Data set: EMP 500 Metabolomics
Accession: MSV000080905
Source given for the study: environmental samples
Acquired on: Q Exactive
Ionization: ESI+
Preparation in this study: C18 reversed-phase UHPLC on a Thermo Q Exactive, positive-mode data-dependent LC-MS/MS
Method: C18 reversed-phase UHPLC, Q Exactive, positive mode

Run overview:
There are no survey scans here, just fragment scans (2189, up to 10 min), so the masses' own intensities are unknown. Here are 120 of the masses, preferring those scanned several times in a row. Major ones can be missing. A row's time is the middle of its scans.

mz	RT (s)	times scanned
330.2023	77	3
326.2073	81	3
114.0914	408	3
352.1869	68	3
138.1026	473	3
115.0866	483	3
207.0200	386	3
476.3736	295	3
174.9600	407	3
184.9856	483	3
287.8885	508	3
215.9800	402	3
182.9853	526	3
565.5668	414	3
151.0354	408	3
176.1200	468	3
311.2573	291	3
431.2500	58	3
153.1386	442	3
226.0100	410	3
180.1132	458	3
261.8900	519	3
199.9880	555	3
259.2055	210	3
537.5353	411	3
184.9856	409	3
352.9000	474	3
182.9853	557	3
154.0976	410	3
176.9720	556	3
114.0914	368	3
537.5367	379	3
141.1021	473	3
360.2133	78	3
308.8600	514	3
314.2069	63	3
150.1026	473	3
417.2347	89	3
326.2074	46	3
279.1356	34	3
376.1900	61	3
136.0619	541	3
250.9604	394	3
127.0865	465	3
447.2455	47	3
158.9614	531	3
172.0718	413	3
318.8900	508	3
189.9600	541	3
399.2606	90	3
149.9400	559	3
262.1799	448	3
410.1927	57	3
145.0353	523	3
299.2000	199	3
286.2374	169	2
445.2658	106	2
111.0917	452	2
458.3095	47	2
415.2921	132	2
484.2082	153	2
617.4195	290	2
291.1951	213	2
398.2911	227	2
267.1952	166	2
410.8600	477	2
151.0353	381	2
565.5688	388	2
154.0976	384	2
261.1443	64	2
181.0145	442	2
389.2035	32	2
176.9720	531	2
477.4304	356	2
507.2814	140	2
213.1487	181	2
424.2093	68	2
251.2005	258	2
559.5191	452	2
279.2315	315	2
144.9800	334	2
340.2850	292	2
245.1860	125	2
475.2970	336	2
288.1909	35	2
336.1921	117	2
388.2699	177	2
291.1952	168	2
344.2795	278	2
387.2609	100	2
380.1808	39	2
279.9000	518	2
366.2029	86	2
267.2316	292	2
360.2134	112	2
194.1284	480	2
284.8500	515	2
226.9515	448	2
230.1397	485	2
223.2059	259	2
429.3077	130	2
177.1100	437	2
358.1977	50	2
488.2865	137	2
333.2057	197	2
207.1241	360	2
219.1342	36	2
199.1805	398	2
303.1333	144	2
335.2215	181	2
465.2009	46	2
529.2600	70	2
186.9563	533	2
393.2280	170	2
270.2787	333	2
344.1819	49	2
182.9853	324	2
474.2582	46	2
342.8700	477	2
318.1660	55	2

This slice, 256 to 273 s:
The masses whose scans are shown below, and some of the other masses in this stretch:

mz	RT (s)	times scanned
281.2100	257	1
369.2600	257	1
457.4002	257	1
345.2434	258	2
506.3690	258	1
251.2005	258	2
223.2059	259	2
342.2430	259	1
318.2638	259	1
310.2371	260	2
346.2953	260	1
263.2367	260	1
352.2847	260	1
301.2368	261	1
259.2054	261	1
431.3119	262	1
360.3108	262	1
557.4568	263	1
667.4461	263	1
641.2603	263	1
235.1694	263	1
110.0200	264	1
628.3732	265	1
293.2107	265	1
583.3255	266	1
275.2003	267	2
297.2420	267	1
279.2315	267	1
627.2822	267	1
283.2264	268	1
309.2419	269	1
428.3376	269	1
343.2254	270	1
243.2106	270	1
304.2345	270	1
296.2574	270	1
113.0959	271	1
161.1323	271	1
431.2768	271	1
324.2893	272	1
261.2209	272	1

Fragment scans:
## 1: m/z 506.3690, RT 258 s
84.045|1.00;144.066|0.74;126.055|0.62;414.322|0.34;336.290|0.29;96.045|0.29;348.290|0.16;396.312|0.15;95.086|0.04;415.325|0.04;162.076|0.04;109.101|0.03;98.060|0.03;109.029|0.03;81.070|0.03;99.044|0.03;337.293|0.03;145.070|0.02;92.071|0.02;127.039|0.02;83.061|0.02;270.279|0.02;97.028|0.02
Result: C26H52NO8+; most likely C26H51NO8 as [M+H]+. No structure assigned. Likely class: Organooxygen compounds.
Peaks:
  84.045 = C4H6NO+
  95.086 = C7H11+
  96.045 = C5H6NO+
  126.055 = C6H8NO2+
  144.066 = C6H10NO3+
  396.312 = C23H42NO4+
  414.322 = C23H44NO5+ (C3H8O3 lost)

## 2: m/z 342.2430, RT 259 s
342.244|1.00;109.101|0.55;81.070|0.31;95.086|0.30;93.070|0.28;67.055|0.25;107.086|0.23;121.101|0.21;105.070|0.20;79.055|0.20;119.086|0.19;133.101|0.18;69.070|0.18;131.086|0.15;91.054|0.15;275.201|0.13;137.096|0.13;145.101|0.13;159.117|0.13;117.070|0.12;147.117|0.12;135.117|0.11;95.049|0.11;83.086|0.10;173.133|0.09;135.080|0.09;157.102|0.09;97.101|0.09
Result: Best ion formula, uncertain: C22H32NO2+.
Peaks:
  67.055 = C5H7+
  69.070 = C5H9+
  79.055 = C6H7+
  81.070 = C6H9+
  83.086 = C6H11+
  91.054 = C7H7+
  93.070 = C7H9+
  95.049 = C6H7O+
  95.086 = C7H11+
  97.101 = C7H13+
  105.070 = C8H9+
  107.086 = C8H11+
  109.101 = C8H13+
  117.070 = C9H9+
  119.086 = C9H11+
  121.101 = C9H13+
  131.086 = C10H11+
  133.101 = C10H13+
  135.080 = C9H11O+
  135.117 = C10H15+
  137.096 = C9H13O+
  145.101 = C11H13+
  147.117 = C11H15+
  157.102 = C12H13+
  159.117 = C12H15+
  173.133 = C13H17+
  275.201 = C18H27O2+ (C4H5N lost)
  342.244 = precursor

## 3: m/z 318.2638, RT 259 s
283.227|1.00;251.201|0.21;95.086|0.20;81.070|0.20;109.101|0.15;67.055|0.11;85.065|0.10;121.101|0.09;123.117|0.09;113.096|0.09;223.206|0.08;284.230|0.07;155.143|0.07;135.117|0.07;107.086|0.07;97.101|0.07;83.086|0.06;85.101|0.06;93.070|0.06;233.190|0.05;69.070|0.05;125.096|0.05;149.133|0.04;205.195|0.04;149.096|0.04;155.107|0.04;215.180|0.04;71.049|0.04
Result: C17H36NO4+; most likely C17H32O4 as [M+NH4]+. No structure assigned.
Peaks:
  67.055 = C5H7+
  69.070 = C5H9+
  81.070 = C6H9+
  83.086 = C6H11+
  85.065 = C5H9O+
  85.101 = C6H13+
  93.070 = C7H9+
  95.086 = C7H11+
  97.101 = C7H13+
  107.086 = C8H11+
  109.101 = C8H13+
  113.096 = C7H13O+
  121.101 = C9H13+
  123.117 = C9H15+
  125.096 = C8H13O+
  135.117 = C10H15+
  149.133 = C11H17+
  155.143 = C10H19O+
  223.206 = C15H27O+
  233.190 = C16H25O+
  251.201 = C16H27O2+
  283.227 = C17H31O3+ (H2O + NH3 lost)

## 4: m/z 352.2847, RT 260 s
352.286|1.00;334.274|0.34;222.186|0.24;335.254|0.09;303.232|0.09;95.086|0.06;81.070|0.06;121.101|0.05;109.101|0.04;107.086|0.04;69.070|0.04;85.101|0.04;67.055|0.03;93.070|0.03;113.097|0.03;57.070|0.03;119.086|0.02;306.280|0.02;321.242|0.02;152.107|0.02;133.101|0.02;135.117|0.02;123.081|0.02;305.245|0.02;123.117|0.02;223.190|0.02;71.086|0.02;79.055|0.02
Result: C21H38NO3+; most likely C21H37NO3 as [M+H]+. No structure assigned.
Peaks:
  57.070 = C4H9+
  67.055 = C5H7+
  69.070 = C5H9+
  71.086 = C5H11+
  79.055 = C6H7+
  81.070 = C6H9+
  85.101 = C6H13+
  93.070 = C7H9+
  95.086 = C7H11+
  107.086 = C8H11+
  109.101 = C8H13+
  113.097 = C7H13O+
  119.086 = C9H11+
  121.101 = C9H13+
  123.081 = C8H11O+
  123.117 = C9H15+
  133.101 = C10H13+
  135.117 = C10H15+
  152.107 = C9H14NO+
  222.186 = C14H24NO+
  303.232 = C20H31O2+
  306.280 = C20H36NO+ (CH2O2 lost)
  321.242 = C20H33O3+ (CH5N lost)
  334.274 = C21H36NO2+ (H2O lost)
  352.286 = precursor

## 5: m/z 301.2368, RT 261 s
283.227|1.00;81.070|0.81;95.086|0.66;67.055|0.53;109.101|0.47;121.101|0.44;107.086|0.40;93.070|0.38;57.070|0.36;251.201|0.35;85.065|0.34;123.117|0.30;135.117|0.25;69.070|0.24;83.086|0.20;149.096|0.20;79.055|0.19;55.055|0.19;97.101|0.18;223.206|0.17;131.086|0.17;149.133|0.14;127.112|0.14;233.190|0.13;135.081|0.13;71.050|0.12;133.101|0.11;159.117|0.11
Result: Comes out with scan 3, and the two masses fit one molecule, C17H32O4, as [M+NH4]+ there and [M+H]+ here. So this ion is probably C17H33O4+.
Peaks:
  55.055 = C4H7+
  67.055 = C5H7+
  69.070 = C5H9+
  79.055 = C6H7+
  81.070 = C6H9+
  83.086 = C6H11+
  85.065 = C5H9O+
  93.070 = C7H9+
  95.086 = C7H11+
  97.101 = C7H13+
  107.086 = C8H11+
  109.101 = C8H13+
  121.101 = C9H13+
  123.117 = C9H15+
  131.086 = C10H11+
  133.101 = C10H13+
  135.117 = C10H15+
  149.133 = C11H17+
  159.117 = C12H15+
  233.190 = C16H25O+
  251.201 = C16H27O2+
  283.227 = C17H31O3+ (H2O lost)

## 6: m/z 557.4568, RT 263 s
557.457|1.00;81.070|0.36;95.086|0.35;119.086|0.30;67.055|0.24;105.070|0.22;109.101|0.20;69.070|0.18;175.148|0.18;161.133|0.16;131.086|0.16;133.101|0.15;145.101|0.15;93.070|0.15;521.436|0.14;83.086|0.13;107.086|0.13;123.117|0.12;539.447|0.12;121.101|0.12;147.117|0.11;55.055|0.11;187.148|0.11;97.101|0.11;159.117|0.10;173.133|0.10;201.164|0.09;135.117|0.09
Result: Ion formula C36H61O4+; adduct and structure open. Likely class: Fatty Acyls.
Peaks:
  55.055 = C4H7+
  67.055 = C5H7+
  69.070 = C5H9+
  81.070 = C6H9+
  83.086 = C6H11+
  93.070 = C7H9+
  95.086 = C7H11+
  97.101 = C7H13+
  105.070 = C8H9+
  107.086 = C8H11+
  109.101 = C8H13+
  119.086 = C9H11+
  121.101 = C9H13+
  123.117 = C9H15+
  131.086 = C10H11+
  133.101 = C10H13+
  135.117 = C10H15+
  145.101 = C11H13+
  147.117 = C11H15+
  159.117 = C12H15+
  161.133 = C12H17+
  173.133 = C13H17+
  175.148 = C13H19+
  187.148 = C14H19+
  201.164 = C15H21+
  521.436 = C36H57O2+ (2 H2O lost)
  539.447 = C36H59O3+ (H2O lost)
  557.457 = precursor

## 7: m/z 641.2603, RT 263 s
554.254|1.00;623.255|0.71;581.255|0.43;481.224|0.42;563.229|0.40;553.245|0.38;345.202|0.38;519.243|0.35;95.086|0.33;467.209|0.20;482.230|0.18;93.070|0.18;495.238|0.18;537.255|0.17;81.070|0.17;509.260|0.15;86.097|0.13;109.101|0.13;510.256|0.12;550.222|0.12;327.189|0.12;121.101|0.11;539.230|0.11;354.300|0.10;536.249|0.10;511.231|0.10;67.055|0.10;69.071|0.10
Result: Fragments with one fitting formula: 121.101 C9H13+, 109.101 C8H13+, 95.086 C7H11+, 93.070 C7H9+, 86.097 C5H12N+, 81.070 C6H9+, 69.071 C5H9+, 67.055 C5H7+.

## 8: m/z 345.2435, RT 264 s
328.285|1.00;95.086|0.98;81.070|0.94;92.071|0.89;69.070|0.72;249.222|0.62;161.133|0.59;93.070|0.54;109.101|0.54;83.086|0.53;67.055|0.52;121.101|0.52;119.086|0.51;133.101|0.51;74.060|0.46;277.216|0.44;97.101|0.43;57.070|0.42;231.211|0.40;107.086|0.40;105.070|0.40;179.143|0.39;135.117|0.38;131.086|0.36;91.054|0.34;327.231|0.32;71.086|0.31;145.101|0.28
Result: Ion formula C22H33O3+; adduct and structure open. A better scan would help confirm this.
Peaks:
  57.070 = C4H9+
  67.055 = C5H7+
  69.070 = C5H9+
  71.086 = C5H11+
  81.070 = C6H9+
  83.086 = C6H11+
  91.054 = C7H7+
  93.070 = C7H9+
  95.086 = C7H11+
  97.101 = C7H13+
  105.070 = C8H9+
  107.086 = C8H11+
  109.101 = C8H13+
  119.086 = C9H11+
  121.101 = C9H13+
  131.086 = C10H11+
  133.101 = C10H13+
  135.117 = C10H15+
  145.101 = C11H13+
  161.133 = C12H17+
  179.143 = C12H19O+
  231.211 = C17H27+
  249.222 = C17H29O+ (C5H4O2 lost)
  277.216 = C18H29O2+ (C4H4O lost)
  327.231 = C22H31O2+ (H2O lost)

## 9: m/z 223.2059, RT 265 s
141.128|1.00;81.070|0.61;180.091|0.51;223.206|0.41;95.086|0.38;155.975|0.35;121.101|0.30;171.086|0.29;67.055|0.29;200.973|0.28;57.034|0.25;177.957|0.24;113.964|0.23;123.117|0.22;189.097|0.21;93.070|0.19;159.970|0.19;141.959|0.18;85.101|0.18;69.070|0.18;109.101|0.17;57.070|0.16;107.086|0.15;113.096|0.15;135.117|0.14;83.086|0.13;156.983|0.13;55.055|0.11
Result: C15H27O+; most likely C15H26O as [M+H]+. No structure assigned.
Peaks:
  55.055 = C4H7+
  57.034 = C3H5O+
  57.070 = C4H9+
  67.055 = C5H7+
  69.070 = C5H9+
  81.070 = C6H9+
  83.086 = C6H11+
  85.101 = C6H13+
  93.070 = C7H9+
  95.086 = C7H11+
  107.086 = C8H11+
  109.101 = C8H13+
  113.096 = C7H13O+
  121.101 = C9H13+
  123.117 = C9H15+
  135.117 = C10H15+ (C5H12O lost)
  141.128 = C9H17O+ (C6H10 lost)
  223.206 = precursor

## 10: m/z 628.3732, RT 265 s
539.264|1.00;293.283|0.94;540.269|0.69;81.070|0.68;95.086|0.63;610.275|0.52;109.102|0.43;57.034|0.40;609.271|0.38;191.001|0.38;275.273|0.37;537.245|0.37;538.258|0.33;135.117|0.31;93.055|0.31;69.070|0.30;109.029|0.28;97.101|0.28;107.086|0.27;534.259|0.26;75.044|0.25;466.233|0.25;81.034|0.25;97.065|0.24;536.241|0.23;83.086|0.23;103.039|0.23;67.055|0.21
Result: Fragments with one fitting formula: 135.117 C10H15+, 109.102 C8H13+, 107.086 C8H11+, 103.039 C4H7O3+, 97.101 C7H13+, 95.086 C7H11+, 93.055 C3H9O3+, 83.086 C6H11+, 81.070 C6H9+, 75.044 C3H7O2+, 69.070 C5H9+, 67.055 C5H7+, 57.034 C3H5O+.

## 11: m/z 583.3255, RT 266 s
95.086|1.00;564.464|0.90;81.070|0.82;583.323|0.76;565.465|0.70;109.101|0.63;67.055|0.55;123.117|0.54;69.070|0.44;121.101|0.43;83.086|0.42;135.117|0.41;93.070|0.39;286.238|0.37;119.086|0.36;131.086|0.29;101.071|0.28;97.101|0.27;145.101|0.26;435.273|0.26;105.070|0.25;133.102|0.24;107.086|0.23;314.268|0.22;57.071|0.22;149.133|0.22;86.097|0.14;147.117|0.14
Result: Fragments with one fitting formula: 149.133 C11H17+, 147.117 C11H15+, 145.101 C11H13+, 135.117 C10H15+, 133.102 C10H13+, 131.086 C10H11+, 123.117 C9H15+, 121.101 C9H13+, 119.086 C9H11+, 109.101 C8H13+, 107.086 C8H11+, 105.070 C8H9+, 101.071 C4H9N2O+, 97.101 C7H13+, 95.086 C7H11+, 93.070 C7H9+, 86.097 C5H12N+, 83.086 C6H11+, 81.070 C6H9+, 69.070 C5H9+, 67.055 C5H7+, 57.071 C4H9+.

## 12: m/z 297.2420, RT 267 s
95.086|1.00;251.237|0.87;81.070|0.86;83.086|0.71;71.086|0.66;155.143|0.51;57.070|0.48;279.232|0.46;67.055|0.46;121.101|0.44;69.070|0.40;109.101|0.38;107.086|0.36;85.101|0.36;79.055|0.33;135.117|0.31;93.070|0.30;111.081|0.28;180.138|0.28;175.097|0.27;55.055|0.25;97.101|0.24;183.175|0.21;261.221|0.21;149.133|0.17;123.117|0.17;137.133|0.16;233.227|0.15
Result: Ion formula C18H33O3+; adduct and structure open.
Peaks:
  55.055 = C4H7+
  57.070 = C4H9+
  67.055 = C5H7+
  69.070 = C5H9+
  71.086 = C5H11+
  79.055 = C6H7+
  81.070 = C6H9+
  83.086 = C6H11+
  85.101 = C6H13+
  93.070 = C7H9+
  95.086 = C7H11+
  97.101 = C7H13+
  107.086 = C8H11+
  109.101 = C8H13+
  111.081 = C7H11O+
  121.101 = C9H13+
  123.117 = C9H15+
  135.117 = C10H15+
  137.133 = C10H17+
  149.133 = C11H17+
  155.143 = C10H19O+
  183.175 = C12H23O+
  233.227 = C17H29+ (CH2O2 + H2O lost)
  251.237 = C17H31O+ (CH2O2 lost)
  261.221 = C18H29O+ (2 H2O lost)
  279.232 = C18H31O2+ (H2O lost)

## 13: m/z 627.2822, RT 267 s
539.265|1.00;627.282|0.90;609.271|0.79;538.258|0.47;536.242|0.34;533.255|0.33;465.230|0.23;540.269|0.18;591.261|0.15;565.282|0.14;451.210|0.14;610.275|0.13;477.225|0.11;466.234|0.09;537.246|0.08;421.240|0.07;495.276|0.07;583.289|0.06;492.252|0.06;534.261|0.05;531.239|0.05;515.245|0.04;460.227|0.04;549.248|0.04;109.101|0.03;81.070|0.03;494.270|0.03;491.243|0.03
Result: C35H39N4O7+; most likely C35H38N4O7 as [M+H]+. No structure assigned. Likely class: Tetrapyrroles and derivatives.
Peaks:
  451.210 = C27H31O6+
  465.230 = C29H29N4O2+
  477.225 = C29H33O6+
  539.265 = C32H35N4O4+ (C3H4O3 lost)
  549.248 = C33H33N4O4+ (C2H6O3 lost)
  565.282 = C34H37N4O4+ (CH2O3 lost)
  583.289 = C34H39N4O5+ (CO2 lost)
  591.261 = C35H35N4O5+ (2 H2O lost)
  609.271 = C35H37N4O6+ (H2O lost)
  627.282 = precursor

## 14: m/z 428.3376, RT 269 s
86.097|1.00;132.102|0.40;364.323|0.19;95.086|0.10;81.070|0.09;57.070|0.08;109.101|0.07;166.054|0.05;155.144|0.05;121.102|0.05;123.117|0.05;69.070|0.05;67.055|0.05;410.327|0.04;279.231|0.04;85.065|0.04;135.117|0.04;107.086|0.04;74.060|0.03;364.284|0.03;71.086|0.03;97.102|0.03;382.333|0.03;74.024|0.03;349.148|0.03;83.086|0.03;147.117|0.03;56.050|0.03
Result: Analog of 3-hydroxyhexadecanoyl leucine (CCCCCCCCCCCCCC(O)CC(=O)NC(CC(C)C)C(=O)O); mass difference +42.0106, +C2H2O. Likely C24H45NO5, observed as [M+H]+. The formula is firmer than the structure.
Peaks:
  57.070 = C4H9+
  67.055 = C5H7+
  69.070 = C5H9+
  71.086 = C5H11+
  74.024 = C2H4NO2+
  81.070 = C6H9+
  83.086 = C6H11+
  86.097 = C5H12N+
  95.086 = C7H11+
  97.102 = C7H13+
  107.086 = C8H11+
  109.101 = C8H13+
  121.102 = C9H13+
  132.102 = C6H14NO2+
  135.117 = C10H15+
  279.231 = C18H31O2+
  364.323 = C23H42NO2+ (CH2O2 + H2O lost)
  382.333 = C23H44NO3+ (CH2O2 lost)
  410.327 = C24H44NO4+ (H2O lost)

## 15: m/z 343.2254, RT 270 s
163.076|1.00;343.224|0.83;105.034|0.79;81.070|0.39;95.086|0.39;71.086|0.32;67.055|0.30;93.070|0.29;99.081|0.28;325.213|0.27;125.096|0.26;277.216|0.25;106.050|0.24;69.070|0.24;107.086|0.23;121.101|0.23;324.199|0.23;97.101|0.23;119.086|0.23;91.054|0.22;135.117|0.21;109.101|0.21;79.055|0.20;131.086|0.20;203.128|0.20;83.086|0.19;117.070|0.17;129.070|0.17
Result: Ion formula C20H32NaO3+; adduct and structure open.
Peaks:
  67.055 = C5H7+
  69.070 = C5H9+
  71.086 = C5H11+
  79.055 = C6H7+
  81.070 = C6H9+
  83.086 = C6H11+
  91.054 = C7H7+
  93.070 = C7H9+
  95.086 = C7H11+
  97.101 = C7H13+
  99.081 = C6H11O+
  105.034 = C7H5O+
  107.086 = C8H11+
  109.101 = C8H13+
  117.070 = C9H9+
  119.086 = C9H11+
  121.101 = C9H13+
  125.096 = C8H13O+
  129.070 = C10H9+
  131.086 = C10H11+
  135.117 = C10H15+
  163.076 = C10H11O2+
  325.213 = C20H30NaO2+ (H2O lost)
  343.224 = precursor

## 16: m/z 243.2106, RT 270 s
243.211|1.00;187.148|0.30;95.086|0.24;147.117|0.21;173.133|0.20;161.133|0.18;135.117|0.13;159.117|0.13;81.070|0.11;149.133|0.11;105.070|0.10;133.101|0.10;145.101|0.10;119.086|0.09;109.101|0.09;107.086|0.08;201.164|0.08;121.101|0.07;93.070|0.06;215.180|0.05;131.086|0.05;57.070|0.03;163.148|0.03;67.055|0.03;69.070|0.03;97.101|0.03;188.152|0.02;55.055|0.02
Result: Ion formula C18H27+; adduct and structure open.
Peaks:
  55.055 = C4H7+
  57.070 = C4H9+
  67.055 = C5H7+
  69.070 = C5H9+
  81.070 = C6H9+
  93.070 = C7H9+
  95.086 = C7H11+
  97.101 = C7H13+
  105.070 = C8H9+
  107.086 = C8H11+
  109.101 = C8H13+
  119.086 = C9H11+
  121.101 = C9H13+
  131.086 = C10H11+
  133.101 = C10H13+
  135.117 = C10H15+
  145.101 = C11H13+ (C7H14 lost)
  147.117 = C11H15+ (C7H12 lost)
  149.133 = C11H17+ (C7H10 lost)
  159.117 = C12H15+ (C6H12 lost)
  161.133 = C12H17+ (C6H10 lost)
  163.148 = C12H19+ (C6H8 lost)
  173.133 = C13H17+ (C5H10 lost)
  187.148 = C14H19+ (C4H8 lost)
  201.164 = C15H21+ (C3H6 lost)
  215.180 = C16H23+ (C2H4 lost)
  243.211 = precursor

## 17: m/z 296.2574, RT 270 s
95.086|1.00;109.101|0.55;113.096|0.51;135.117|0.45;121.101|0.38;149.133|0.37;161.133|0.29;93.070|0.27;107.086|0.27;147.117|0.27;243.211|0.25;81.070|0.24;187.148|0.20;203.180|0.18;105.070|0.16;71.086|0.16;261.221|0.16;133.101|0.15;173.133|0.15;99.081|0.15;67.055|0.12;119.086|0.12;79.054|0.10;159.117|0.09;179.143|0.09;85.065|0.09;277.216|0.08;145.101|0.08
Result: Best ion formula, uncertain: C18H34NO2+.
Peaks:
  67.055 = C5H7+
  71.086 = C5H11+
  79.054 = C6H7+
  81.070 = C6H9+
  85.065 = C5H9O+
  93.070 = C7H9+
  95.086 = C7H11+
  99.081 = C6H11O+
  105.070 = C8H9+
  107.086 = C8H11+
  109.101 = C8H13+
  113.096 = C7H13O+
  119.086 = C9H11+
  121.101 = C9H13+
  133.101 = C10H13+
  135.117 = C10H15+
  145.101 = C11H13+
  147.117 = C11H15+
  149.133 = C11H17+
  159.117 = C12H15+
  161.133 = C12H17+
  179.143 = C12H19O+
  203.180 = C15H23+
  243.211 = C18H27+ (2 H2O + NH3 lost)
  261.221 = C18H29O+ (H2O + NH3 lost)

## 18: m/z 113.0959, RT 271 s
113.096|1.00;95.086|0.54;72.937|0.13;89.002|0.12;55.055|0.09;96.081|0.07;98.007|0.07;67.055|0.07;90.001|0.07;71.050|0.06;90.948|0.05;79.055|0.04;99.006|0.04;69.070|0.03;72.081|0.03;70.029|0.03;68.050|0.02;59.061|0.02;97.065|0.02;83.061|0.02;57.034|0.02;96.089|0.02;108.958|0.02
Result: C7H13O+; most likely C7H12O as [M+H]+. No structure assigned. Likely class: Organooxygen compounds.
Peaks:
  55.055 = C4H7+ (C3H6O lost)
  67.055 = C5H7+ (C2H6O lost)
  69.070 = C5H9+ (C2H4O lost)
  71.050 = C4H7O+ (C3H6 lost)
  79.055 = C6H7+
  95.086 = C7H11+ (H2O lost)
  113.096 = precursor
Chance of each structure for C7H12O [M+H]+:
  2-methylcyclohexanone, CC1CCCCC1=O 11%
  5-Methyl-5-hexen-2-one, C=C(C)CCC(C)=O 11%
  5-Hepten-2-one, CC=CCCC(C)=O 10%
  Cycloheptanone, O=C1CCCCCC1 5%
  3-methylcyclohexanone, CC1CCCC(=O)C1 5%
  not listed 58%

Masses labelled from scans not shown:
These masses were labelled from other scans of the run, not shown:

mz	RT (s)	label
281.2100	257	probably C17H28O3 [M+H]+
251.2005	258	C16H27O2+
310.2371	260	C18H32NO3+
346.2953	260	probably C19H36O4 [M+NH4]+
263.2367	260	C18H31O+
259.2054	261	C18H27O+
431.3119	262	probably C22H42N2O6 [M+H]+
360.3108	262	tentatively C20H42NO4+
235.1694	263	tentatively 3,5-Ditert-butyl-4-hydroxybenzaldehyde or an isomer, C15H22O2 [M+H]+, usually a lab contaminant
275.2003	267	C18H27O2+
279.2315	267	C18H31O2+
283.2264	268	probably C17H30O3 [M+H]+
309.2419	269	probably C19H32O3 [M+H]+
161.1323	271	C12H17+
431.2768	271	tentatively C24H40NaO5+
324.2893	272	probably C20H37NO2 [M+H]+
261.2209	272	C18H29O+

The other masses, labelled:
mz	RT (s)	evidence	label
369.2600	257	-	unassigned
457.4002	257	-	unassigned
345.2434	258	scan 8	probably C22H33O3+
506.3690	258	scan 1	probably C26H51NO8 [M+H]+
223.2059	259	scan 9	probably C15H26O [M+H]+
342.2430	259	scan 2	tentatively C22H32NO2+
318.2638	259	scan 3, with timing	probably [M+NH4]+ of the molecule that gives 301.2368 (C17H32O4)
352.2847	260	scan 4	probably C21H37NO3 [M+H]+
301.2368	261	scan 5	probably C17H32O4 [M+H]+
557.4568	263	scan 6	C36H61O4+
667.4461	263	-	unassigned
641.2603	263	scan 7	unassigned
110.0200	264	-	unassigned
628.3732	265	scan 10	unassigned
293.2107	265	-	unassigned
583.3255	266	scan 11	unassigned
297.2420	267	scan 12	C18H33O3+
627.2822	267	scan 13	probably C35H38N4O7 [M+H]+
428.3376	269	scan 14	probably C24H45NO5 [M+H]+
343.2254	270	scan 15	C20H32NaO3+
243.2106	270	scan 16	C18H27+
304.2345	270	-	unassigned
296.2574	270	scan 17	tentatively C18H34NO2+
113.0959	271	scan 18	probably C7H12O [M+H]+

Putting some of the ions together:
- At 261 s, 2 masses probably come from one molecule, C17H32O4: 301.2368 [M+H]+ and 318.2638 [M+NH4]+.